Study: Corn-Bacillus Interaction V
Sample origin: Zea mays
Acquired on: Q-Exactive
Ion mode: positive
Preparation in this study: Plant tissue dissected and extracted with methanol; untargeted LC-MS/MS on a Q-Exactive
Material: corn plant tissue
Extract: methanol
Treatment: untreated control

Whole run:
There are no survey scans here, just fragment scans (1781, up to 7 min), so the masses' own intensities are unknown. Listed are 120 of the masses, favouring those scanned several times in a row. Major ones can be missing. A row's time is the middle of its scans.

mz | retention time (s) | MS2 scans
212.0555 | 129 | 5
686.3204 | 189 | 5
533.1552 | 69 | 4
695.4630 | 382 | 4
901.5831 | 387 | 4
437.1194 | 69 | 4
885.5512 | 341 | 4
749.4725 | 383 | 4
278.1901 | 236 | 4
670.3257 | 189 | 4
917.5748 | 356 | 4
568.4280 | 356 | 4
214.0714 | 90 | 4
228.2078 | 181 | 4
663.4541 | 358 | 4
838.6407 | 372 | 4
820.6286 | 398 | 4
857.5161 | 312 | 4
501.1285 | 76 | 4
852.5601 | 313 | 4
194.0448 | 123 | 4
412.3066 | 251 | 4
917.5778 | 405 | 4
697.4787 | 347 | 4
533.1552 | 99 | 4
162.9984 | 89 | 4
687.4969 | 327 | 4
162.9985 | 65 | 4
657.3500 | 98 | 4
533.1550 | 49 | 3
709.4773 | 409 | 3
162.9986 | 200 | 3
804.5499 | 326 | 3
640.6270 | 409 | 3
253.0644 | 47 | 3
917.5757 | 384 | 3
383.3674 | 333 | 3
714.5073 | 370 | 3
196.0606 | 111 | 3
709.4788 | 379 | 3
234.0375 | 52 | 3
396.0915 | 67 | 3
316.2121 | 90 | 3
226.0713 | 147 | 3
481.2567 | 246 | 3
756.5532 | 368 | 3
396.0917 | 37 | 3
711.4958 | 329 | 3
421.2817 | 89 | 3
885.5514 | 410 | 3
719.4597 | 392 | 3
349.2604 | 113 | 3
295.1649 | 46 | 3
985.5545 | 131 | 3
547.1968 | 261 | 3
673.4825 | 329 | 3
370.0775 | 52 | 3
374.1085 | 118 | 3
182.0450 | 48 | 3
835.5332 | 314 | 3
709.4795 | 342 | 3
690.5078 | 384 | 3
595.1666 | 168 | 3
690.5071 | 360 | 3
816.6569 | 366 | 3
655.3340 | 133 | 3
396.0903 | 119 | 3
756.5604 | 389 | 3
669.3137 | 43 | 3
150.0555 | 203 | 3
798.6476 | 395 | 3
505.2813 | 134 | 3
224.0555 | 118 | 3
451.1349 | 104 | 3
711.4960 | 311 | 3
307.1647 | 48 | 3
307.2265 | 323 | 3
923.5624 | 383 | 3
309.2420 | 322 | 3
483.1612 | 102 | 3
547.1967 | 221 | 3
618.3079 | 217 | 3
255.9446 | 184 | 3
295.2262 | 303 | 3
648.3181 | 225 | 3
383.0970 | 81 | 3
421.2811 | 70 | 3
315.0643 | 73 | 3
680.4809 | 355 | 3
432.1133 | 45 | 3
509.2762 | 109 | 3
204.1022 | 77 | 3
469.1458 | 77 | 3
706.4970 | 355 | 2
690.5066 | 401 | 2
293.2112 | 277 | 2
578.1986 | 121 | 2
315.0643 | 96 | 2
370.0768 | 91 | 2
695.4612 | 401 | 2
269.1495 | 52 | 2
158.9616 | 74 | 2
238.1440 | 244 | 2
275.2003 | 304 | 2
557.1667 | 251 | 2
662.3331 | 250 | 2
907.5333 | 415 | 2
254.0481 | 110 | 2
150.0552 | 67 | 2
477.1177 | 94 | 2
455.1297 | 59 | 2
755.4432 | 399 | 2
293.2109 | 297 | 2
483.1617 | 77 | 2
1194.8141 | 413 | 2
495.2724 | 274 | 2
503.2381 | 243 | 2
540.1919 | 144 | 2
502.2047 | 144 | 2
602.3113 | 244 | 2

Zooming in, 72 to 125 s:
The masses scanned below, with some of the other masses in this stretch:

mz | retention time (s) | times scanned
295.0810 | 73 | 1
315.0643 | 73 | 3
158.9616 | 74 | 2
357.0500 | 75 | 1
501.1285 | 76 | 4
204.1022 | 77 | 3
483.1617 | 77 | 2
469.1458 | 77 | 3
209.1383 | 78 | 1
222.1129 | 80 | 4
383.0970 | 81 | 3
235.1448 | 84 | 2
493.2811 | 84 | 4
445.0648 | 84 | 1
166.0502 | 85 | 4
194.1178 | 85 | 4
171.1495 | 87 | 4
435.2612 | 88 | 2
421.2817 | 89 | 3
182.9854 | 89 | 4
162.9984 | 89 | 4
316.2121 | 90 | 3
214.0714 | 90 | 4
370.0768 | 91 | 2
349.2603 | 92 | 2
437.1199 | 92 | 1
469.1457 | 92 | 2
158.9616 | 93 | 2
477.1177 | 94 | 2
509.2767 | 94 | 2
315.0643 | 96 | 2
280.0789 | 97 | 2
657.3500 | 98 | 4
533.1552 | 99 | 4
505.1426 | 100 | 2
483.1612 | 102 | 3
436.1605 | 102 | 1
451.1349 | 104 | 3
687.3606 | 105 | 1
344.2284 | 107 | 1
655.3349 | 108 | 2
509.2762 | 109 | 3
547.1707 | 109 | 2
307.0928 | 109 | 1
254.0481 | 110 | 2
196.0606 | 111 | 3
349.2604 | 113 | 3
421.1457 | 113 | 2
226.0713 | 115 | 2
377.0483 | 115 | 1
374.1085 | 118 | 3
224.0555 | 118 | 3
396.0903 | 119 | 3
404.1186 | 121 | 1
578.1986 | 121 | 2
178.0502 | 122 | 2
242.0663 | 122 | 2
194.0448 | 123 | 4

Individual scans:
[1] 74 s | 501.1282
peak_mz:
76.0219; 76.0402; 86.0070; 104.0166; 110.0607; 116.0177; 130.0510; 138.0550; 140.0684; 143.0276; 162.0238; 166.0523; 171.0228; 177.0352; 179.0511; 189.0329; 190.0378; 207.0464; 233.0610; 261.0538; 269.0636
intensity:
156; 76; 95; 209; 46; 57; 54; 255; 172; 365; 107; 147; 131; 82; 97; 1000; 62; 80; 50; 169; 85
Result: Ion formula probably C19H25N4O10S+.
Peak assignments: 269.0636: C16H13O2S+; 162.0238: C8H6N2S+•; 143.0276: C5H7N2OS+; 140.0684: C5H8N4O+•; 138.0550: C7H8NO2+; 110.0607: C6H8NO+; 104.0166: C3H6NOS+; 76.0402: C2H6NO2+; 76.0219: C2H6NS+

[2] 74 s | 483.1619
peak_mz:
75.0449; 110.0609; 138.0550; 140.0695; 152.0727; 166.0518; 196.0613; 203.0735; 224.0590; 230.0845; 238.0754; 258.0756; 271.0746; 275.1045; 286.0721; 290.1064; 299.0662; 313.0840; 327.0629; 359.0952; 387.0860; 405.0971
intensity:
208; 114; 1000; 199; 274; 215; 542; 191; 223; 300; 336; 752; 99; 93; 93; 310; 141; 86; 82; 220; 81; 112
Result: Ion formula probably C21H27N2O11+.
Peak assignments: 359.0952: C15H19O10+; 290.1064: C18H14N2O2+•; 286.0721: C15H12NO5+; 271.0746: C19H11O2+; 258.0756: C14H12NO4+; 230.0845: C16H10N2+•; 224.0590: C13H8N2O2+•; 203.0735: C15H9N+•; 196.0613: C9H10NO4+; 166.0518: C11H6N2+•; 138.0550: C7H8NO2+; 110.0609: C6H8NO+; 75.0449: C3H7O2+

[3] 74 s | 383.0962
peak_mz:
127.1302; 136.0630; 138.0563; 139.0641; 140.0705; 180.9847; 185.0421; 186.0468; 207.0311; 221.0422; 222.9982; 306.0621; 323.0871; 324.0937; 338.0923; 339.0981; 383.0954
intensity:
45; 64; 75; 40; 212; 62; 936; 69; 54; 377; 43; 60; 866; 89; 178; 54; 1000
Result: Likely formula C15H20O10 ([M+Na]+, ion C15H20NaO10+).
Ranked candidates for C15H20O10 [M+Na]+: Benzoic acid + 1O, 2MeO, O-Hex, COc1cc(C(=O)OC2OC(CO)C(O)C(O)C2O)cc(OC)c1O 7%; Glucosyringic acid, COc1cc(C(=O)O)cc(OC)c1OC1OC(CO)C(O)C(O)C1O 5%; not listed 88%
Peak assignments: 383.0954: C15H20NaO10+ precursor; 221.0422: C9H10NaO5+; 185.0421: C6H10NaO5+

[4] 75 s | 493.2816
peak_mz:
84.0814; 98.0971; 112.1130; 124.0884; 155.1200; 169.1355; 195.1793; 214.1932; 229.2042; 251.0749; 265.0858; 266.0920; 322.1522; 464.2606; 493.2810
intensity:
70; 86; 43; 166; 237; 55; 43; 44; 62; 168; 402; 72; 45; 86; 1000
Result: Ion formula probably C28H37N4O4+.
Ranked candidates for C28H36N4O4 [M+H]+: O=C1C2c3cc(ccc3OC2c2ccc(O)cc2)C2CC(O)=NCCCN1CCCCNCCCN2 35%; O=C1CC2NCCCNCCCCN(CCCN1)C(=O)C=Cc1ccc(O)c(c1)Oc1ccc2cc1 6%; O=C1CC2NCCCNCCCCN(CCCN1)C(=O)C1c3c(cccc32)OC1c1ccc(O)cc1 5%; not listed 54%
Peak assignments: 493.2810: C28H37N4O4+ precursor; 265.0858: C17H13O3+; 112.1130: C7H14N+; 98.0971: C6H12N+; 84.0814: C5H10N+

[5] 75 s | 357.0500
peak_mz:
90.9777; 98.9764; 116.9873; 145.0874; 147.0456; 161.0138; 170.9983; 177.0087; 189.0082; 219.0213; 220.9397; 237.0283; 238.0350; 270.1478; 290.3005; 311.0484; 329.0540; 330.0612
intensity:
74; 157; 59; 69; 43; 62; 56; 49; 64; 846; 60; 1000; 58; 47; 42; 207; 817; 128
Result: Mass differences fit CO to 329.0540. Ranked ion formulas (unconfirmed): C12H13N4O7S+, score 0.59. The first would be C12H12N4O7S as [M+H]+. If C12H13N4O7S+: peaks explained: 329.0540 C11H13N4O6S+, 238.0350 C10H8NO6+, 237.0283 C5H9N4O5S+, 219.0213 C10H7N2O2S+, 189.0082 C4H5N4O3S+.

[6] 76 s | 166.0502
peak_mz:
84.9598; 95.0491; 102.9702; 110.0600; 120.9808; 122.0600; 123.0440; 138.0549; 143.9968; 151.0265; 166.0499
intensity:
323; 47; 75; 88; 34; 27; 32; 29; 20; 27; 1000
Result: The ion is C8H8NO3+. Possibly formed in the source.

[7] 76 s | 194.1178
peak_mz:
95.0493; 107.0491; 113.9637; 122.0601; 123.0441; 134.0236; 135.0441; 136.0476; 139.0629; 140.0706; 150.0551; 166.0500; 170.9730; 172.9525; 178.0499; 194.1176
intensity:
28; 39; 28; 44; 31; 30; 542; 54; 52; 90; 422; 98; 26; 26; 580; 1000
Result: The ion is C11H16NO2+.
Peak assignments: 194.1176: C11H16NO2+ precursor; 150.0551: C8H8NO2+ (loss of C3H8); 140.0706: C7H10NO2+ (loss of C4H6); 135.0441: C8H7O2+ (loss of C3H9N); 123.0441: C7H7O2+ (loss of C4H9N); 122.0601: C7H8NO+ (loss of C4H8O); 107.0491: C7H7O+ (loss of C4H9NO); 95.0493: C6H7O+ (loss of C5H9NO)

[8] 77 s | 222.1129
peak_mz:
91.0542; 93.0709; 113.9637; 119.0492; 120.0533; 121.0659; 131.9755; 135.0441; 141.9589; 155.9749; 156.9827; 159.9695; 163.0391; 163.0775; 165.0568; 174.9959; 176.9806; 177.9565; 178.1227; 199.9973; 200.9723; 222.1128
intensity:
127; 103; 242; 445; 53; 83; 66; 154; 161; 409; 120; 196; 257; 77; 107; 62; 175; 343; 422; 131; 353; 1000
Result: The ion is C12H16NO3+.

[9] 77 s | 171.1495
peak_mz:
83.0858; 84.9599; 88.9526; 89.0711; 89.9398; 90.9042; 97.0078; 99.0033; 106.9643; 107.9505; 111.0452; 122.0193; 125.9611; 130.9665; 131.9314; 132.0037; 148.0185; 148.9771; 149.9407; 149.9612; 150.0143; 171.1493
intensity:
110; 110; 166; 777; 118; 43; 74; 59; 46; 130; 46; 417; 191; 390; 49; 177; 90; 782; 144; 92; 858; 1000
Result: Ion formula probably C9H19N2O+. This scan alone may not settle the call. Much of the strong signal is not assigned to this ion.

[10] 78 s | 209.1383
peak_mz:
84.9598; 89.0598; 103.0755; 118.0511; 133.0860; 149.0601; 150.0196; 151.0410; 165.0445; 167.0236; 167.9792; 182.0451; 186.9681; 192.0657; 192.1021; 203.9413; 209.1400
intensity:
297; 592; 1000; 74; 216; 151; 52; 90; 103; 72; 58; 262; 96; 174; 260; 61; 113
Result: [M+H]+ of C9H20O5; best candidate, uncertain: COCCOCCOCCOCCO. Class: Organooxygen compounds.
Ranked candidates for C9H20O5 [M+H]+: COCCOCCOCCOCCO 68%; not listed 32%
Peak assignments: 209.1400: C9H21O5+ precursor; 133.0860: C6H13O3+ (loss of C3H8O2); 103.0755: C5H11O2+; 89.0598: C4H9O2+

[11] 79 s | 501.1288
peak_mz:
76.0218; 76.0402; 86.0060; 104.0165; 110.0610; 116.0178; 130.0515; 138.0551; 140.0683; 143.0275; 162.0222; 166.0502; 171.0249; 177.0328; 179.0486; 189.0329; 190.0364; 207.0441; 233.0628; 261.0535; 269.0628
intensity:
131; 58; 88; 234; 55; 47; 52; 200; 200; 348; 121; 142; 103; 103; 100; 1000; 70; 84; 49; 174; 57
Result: Ion formula probably C19H25N4O10S+.
Peak assignments: 171.0249: C2H7N2O7+; 166.0502: C8H8NO3+; 162.0222: C5H8NO3S+; 143.0275: C5H7N2OS+; 138.0551: C7H8NO2+; 110.0610: C6H8NO+; 104.0165: C3H6NOS+; 86.0060: C3H4NS+; 76.0402: C2H6NO2+; 76.0218: C2H6NS+

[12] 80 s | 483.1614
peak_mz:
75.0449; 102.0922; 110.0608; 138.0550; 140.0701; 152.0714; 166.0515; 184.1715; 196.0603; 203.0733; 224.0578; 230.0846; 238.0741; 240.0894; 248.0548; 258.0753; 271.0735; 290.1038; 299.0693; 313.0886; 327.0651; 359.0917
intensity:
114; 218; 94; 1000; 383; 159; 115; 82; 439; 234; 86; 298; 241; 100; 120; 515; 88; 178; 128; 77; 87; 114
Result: Ion formula probably C21H27N2O11+.
Peak assignments: 313.0886: C9H17N2O10+; 290.1038: C15H16NO5+; 258.0753: C14H12NO4+; 248.0548: C12H10NO5+; 240.0894: C14H12N2O2+•; 238.0741: C14H10N2O2+•; 230.0846: C16H10N2+•; 203.0733: C15H9N+•; 196.0603: C9H10NO4+; 152.0714: C8H10NO2+; 140.0701: C7H10NO2+; 138.0550: C7H8NO2+; 110.0608: C6H8NO+; 102.0922: C5H12NO+; 75.0449: C3H7O2+

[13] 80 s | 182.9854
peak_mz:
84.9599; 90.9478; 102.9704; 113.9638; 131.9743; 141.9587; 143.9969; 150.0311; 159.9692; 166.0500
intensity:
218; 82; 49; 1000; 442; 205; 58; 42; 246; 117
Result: Likely inorganic or metal-containing ion.

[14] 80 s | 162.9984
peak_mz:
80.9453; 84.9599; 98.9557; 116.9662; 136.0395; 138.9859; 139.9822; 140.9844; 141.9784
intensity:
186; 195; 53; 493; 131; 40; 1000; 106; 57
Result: Likely inorganic or metal-containing ion.

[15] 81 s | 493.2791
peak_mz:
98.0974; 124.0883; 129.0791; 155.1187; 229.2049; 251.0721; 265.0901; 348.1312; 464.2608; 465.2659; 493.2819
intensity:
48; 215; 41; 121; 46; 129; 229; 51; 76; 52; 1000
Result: Ion formula probably C28H37N4O4+.
Ranked candidates for C28H36N4O4 [M+H]+: O=C1C2c3cc(ccc3OC2c2ccc(O)cc2)C2CC(O)=NCCCN1CCCCNCCCN2 35%; O=C1CC2NCCCNCCCCN(CCCN1)C(=O)C=Cc1ccc(O)c(c1)Oc1ccc2cc1 6%; O=C1CC2NCCCNCCCCN(CCCN1)C(=O)C1c3c(cccc32)OC1c1ccc(O)cc1 5%; not listed 54%
Peak assignments: 493.2819: C28H37N4O4+ precursor; 265.0901: C20H11N+•; 155.1187: C8H15N2O+; 98.0974: C6H12N+

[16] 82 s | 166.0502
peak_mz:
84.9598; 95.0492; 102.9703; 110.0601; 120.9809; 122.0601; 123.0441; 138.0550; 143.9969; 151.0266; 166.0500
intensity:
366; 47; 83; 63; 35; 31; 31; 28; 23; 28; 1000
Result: Probably not a sample metabolite as such: calcium adduct ion, CaC2H12N3O3+.

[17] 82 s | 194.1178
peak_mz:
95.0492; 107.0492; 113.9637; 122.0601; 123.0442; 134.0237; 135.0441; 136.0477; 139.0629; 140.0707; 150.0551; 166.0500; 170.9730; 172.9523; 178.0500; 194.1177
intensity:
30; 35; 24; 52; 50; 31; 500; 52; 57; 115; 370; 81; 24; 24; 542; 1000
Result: The ion is C11H16NO2+.
Peak assignments: 194.1177: C11H16NO2+ precursor; 150.0551: C8H8NO2+ (loss of C3H8); 140.0707: C7H10NO2+ (loss of C4H6); 139.0629: C7H9NO2+•; 135.0441: C8H7O2+ (loss of C3H9N); 123.0442: C7H7O2+ (loss of C4H9N); 122.0601: C7H8NO+ (loss of C4H8O); 107.0492: C7H7O+ (loss of C4H9NO); 95.0492: C6H7O+ (loss of C5H9NO)

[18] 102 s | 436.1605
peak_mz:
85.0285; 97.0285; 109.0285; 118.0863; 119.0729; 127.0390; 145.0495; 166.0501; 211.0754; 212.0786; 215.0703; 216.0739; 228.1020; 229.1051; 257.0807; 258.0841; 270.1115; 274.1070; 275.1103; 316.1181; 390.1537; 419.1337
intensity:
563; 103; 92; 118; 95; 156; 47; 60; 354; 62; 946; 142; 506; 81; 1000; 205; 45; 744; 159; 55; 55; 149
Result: Likely formula C21H25NO9 ([M+H]+, ion C21H26NO9+).
Ranked candidates for C21H25NO9 [M+H]+: NC(Cc1ccc(Oc2ccc(OC3OC(CO)C(O)C(O)C3O)cc2)cc1)C(=O)O (in silico) 15%; not listed 85%
Peak assignments: 419.1337: C21H23O9+ (loss of NH3); 390.1537: C20H24NO7+ (loss of CH2O2); 316.1181: C17H18NO5+; 274.1070: C15H16NO4+; 270.1115: C16H16NO3+; 257.0807: C15H13O4+; 228.1020: C14H14NO2+; 215.0703: C13H11O3+; 211.0754: C14H11O2+; 166.0501: C8H8NO3+; 145.0495: C6H9O4+; 127.0390: C6H7O3+; 118.0863: C5H12NO2+; 109.0285: C6H5O2+; 97.0285: C5H5O2+; 85.0285: C4H5O2+

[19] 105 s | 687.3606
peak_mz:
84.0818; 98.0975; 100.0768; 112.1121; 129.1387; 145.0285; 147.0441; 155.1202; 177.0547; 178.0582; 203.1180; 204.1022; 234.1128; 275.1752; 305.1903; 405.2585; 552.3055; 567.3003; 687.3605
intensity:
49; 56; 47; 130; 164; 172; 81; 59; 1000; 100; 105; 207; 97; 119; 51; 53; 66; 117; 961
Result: Ion formula probably C35H51N4O10+.
Peak assignments: 687.3605: C35H51N4O10+ precursor; 552.3055: C31H42N3O6+; 405.2585: C19H37N2O7+; 305.1903: C22H25O+; 275.1752: C16H23N2O2+; 234.1128: C13H16NO3+; 204.1022: C12H14NO2+; 203.1180: C12H15N2O+; 177.0547: C10H9O3+; 147.0441: C9H7O2+; 145.0285: C9H5O2+; 129.1387: C7H17N2+; 112.1121: C7H14N+; 84.0818: C5H10N+

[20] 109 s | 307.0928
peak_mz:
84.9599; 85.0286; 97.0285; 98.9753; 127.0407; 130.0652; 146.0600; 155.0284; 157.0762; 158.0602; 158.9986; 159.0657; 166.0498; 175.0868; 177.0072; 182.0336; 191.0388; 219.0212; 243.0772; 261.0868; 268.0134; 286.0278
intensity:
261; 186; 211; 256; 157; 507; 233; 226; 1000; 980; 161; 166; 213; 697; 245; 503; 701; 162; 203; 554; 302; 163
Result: Ion formula probably C14H15N2O6+.
Ranked candidates for C14H14N2O6 [M+H]+: O=C(O)C(CC(O)(Cc1c[nH]c2ccccc12)C(=O)O)=NO 7%; O=C(O)CC(=O)NC(C(=O)O)C(O)c1c[nH]c2ccccc12 (in silico) 5%; not listed 88%
Peak assignments: 261.0868: C13H13N2O4+ (loss of CH2O2); 243.0772: C13H11N2O3+ (loss of CH2O2 + H2O); 175.0868: C10H11N2O+; 166.0498: C8H8NO3+; 158.0602: C10H8NO+; 157.0762: C10H9N2+; 146.0600: C9H8NO+; 130.0652: C9H8N+; 97.0285: C5H5O2+; 85.0286: C4H5O2+

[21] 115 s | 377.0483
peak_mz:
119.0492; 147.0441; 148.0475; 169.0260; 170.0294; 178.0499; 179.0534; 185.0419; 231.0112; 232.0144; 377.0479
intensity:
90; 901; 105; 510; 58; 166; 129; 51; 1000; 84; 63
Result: Likely formula C15H14O10 ([M+Na]+, ion C15H14NaO10+).
Ranked candidates for C15H14O10 [M+Na]+: O=C(O)CC(O)(C(=O)O)C(OC(=O)C=Cc1ccc(O)cc1)C(=O)O 44%; not listed 56%
Peak assignments: 377.0479: C15H14NaO10+ precursor; 231.0112: C6H8NaO8+; 169.0260: C9H6NaO2+; 147.0441: C9H7O2+; 119.0492: C8H7O+

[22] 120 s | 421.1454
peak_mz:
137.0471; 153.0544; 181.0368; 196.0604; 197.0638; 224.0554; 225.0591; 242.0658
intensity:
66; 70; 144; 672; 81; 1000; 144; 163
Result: [M+NH4]+ of C16H21NO11; probably COc1ccc2c(c1OC)OC(OC1OC(CO)C(O)C(O)C1O)C(=O)N2O or a near isomer. Class: Organooxygen compounds.
Peak assignments: 242.0658: C10H12NO6+; 224.0554: C10H10NO5+; 196.0604: C9H10NO4+; 181.0368: C8H7NO4+•; 153.0544: C8H9O3+

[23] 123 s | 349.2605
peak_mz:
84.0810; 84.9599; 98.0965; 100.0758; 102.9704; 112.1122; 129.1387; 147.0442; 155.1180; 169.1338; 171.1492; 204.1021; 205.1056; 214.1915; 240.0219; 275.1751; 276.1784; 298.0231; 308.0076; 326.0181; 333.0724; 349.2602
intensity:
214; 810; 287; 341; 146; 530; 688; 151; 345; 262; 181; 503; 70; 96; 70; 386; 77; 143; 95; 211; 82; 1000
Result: Fragments with one fitting formula: 129.1387 C7H17N2+, 112.1122 C7H14N+, 98.0965 C6H12N+, 84.0810 C5H10N+.

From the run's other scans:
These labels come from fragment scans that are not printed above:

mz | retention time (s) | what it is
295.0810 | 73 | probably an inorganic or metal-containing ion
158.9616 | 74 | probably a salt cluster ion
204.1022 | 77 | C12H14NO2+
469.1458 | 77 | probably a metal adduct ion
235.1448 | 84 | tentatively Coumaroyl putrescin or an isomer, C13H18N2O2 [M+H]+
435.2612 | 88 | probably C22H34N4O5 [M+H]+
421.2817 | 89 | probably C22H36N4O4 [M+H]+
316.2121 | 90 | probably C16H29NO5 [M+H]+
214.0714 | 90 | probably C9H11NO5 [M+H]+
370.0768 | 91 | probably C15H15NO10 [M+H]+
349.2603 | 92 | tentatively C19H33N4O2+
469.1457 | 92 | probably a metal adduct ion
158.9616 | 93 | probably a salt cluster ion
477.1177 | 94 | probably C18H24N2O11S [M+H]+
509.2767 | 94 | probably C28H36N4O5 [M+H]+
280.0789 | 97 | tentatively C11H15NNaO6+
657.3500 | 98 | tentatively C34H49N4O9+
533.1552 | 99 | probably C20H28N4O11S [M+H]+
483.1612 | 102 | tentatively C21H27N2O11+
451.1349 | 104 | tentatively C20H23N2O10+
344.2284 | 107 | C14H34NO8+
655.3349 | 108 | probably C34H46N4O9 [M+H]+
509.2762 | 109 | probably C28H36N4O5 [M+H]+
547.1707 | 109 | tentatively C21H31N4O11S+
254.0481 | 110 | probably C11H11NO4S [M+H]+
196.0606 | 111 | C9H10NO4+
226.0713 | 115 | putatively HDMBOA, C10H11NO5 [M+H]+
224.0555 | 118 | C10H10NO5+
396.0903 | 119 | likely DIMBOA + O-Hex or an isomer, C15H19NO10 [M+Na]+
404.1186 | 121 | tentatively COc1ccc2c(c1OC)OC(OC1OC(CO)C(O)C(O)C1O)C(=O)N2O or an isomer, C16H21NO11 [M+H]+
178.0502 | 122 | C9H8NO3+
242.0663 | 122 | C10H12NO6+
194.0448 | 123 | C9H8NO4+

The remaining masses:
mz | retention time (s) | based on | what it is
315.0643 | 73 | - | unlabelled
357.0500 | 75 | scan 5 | unlabelled
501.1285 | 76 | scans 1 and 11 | tentatively C19H25N4O10S+
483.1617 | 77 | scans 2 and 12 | tentatively C21H27N2O11+
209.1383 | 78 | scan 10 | tentatively COCCOCCOCCOCCO, C9H20O5 [M+H]+, usually a lab contaminant
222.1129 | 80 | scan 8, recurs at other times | probably C12H16NO3+ (perhaps background, or a peak's tail)
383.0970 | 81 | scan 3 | probably C15H20O10 [M+Na]+
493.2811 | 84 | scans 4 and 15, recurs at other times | tentatively C28H37N4O4+ (perhaps background, or a peak's tail)
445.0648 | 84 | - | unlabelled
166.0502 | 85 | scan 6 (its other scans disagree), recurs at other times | probably C8H8NO3+ (perhaps background, or a peak's tail)
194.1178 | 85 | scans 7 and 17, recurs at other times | C11H16NO2+ (perhaps background, or a peak's tail)
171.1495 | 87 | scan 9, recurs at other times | tentatively C9H19N2O+ (the spectrum may be mixed) (perhaps background, or a peak's tail)
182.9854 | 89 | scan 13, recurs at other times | probably an inorganic or metal-containing ion (perhaps background, or a peak's tail)
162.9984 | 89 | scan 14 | probably an inorganic or metal-containing ion
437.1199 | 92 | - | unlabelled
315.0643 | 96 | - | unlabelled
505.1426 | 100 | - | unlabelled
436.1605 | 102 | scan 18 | probably C21H25NO9 [M+H]+
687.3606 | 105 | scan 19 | tentatively C35H51N4O10+
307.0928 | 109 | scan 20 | tentatively C14H15N2O6+
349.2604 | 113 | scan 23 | unlabelled
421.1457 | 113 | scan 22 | likely COc1ccc2c(c1OC)OC(OC1OC(CO)C(O)C(O)C1O)C(=O)N2O or an isomer, C16H21NO11 [M+NH4]+
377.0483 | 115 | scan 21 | probably C15H14O10 [M+Na]+
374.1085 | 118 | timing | probably [M+H]+ of the molecule that gives 396.0903 (likely DIMBOA + O-Hex or an isomer)
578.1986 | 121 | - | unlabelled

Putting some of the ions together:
- At 119 s, 2 masses probably come from one molecule, likely DIMBOA + O-Hex or an isomer (C15H19NO10): 396.0903 [M+Na]+ and 374.1085 [M+H]+.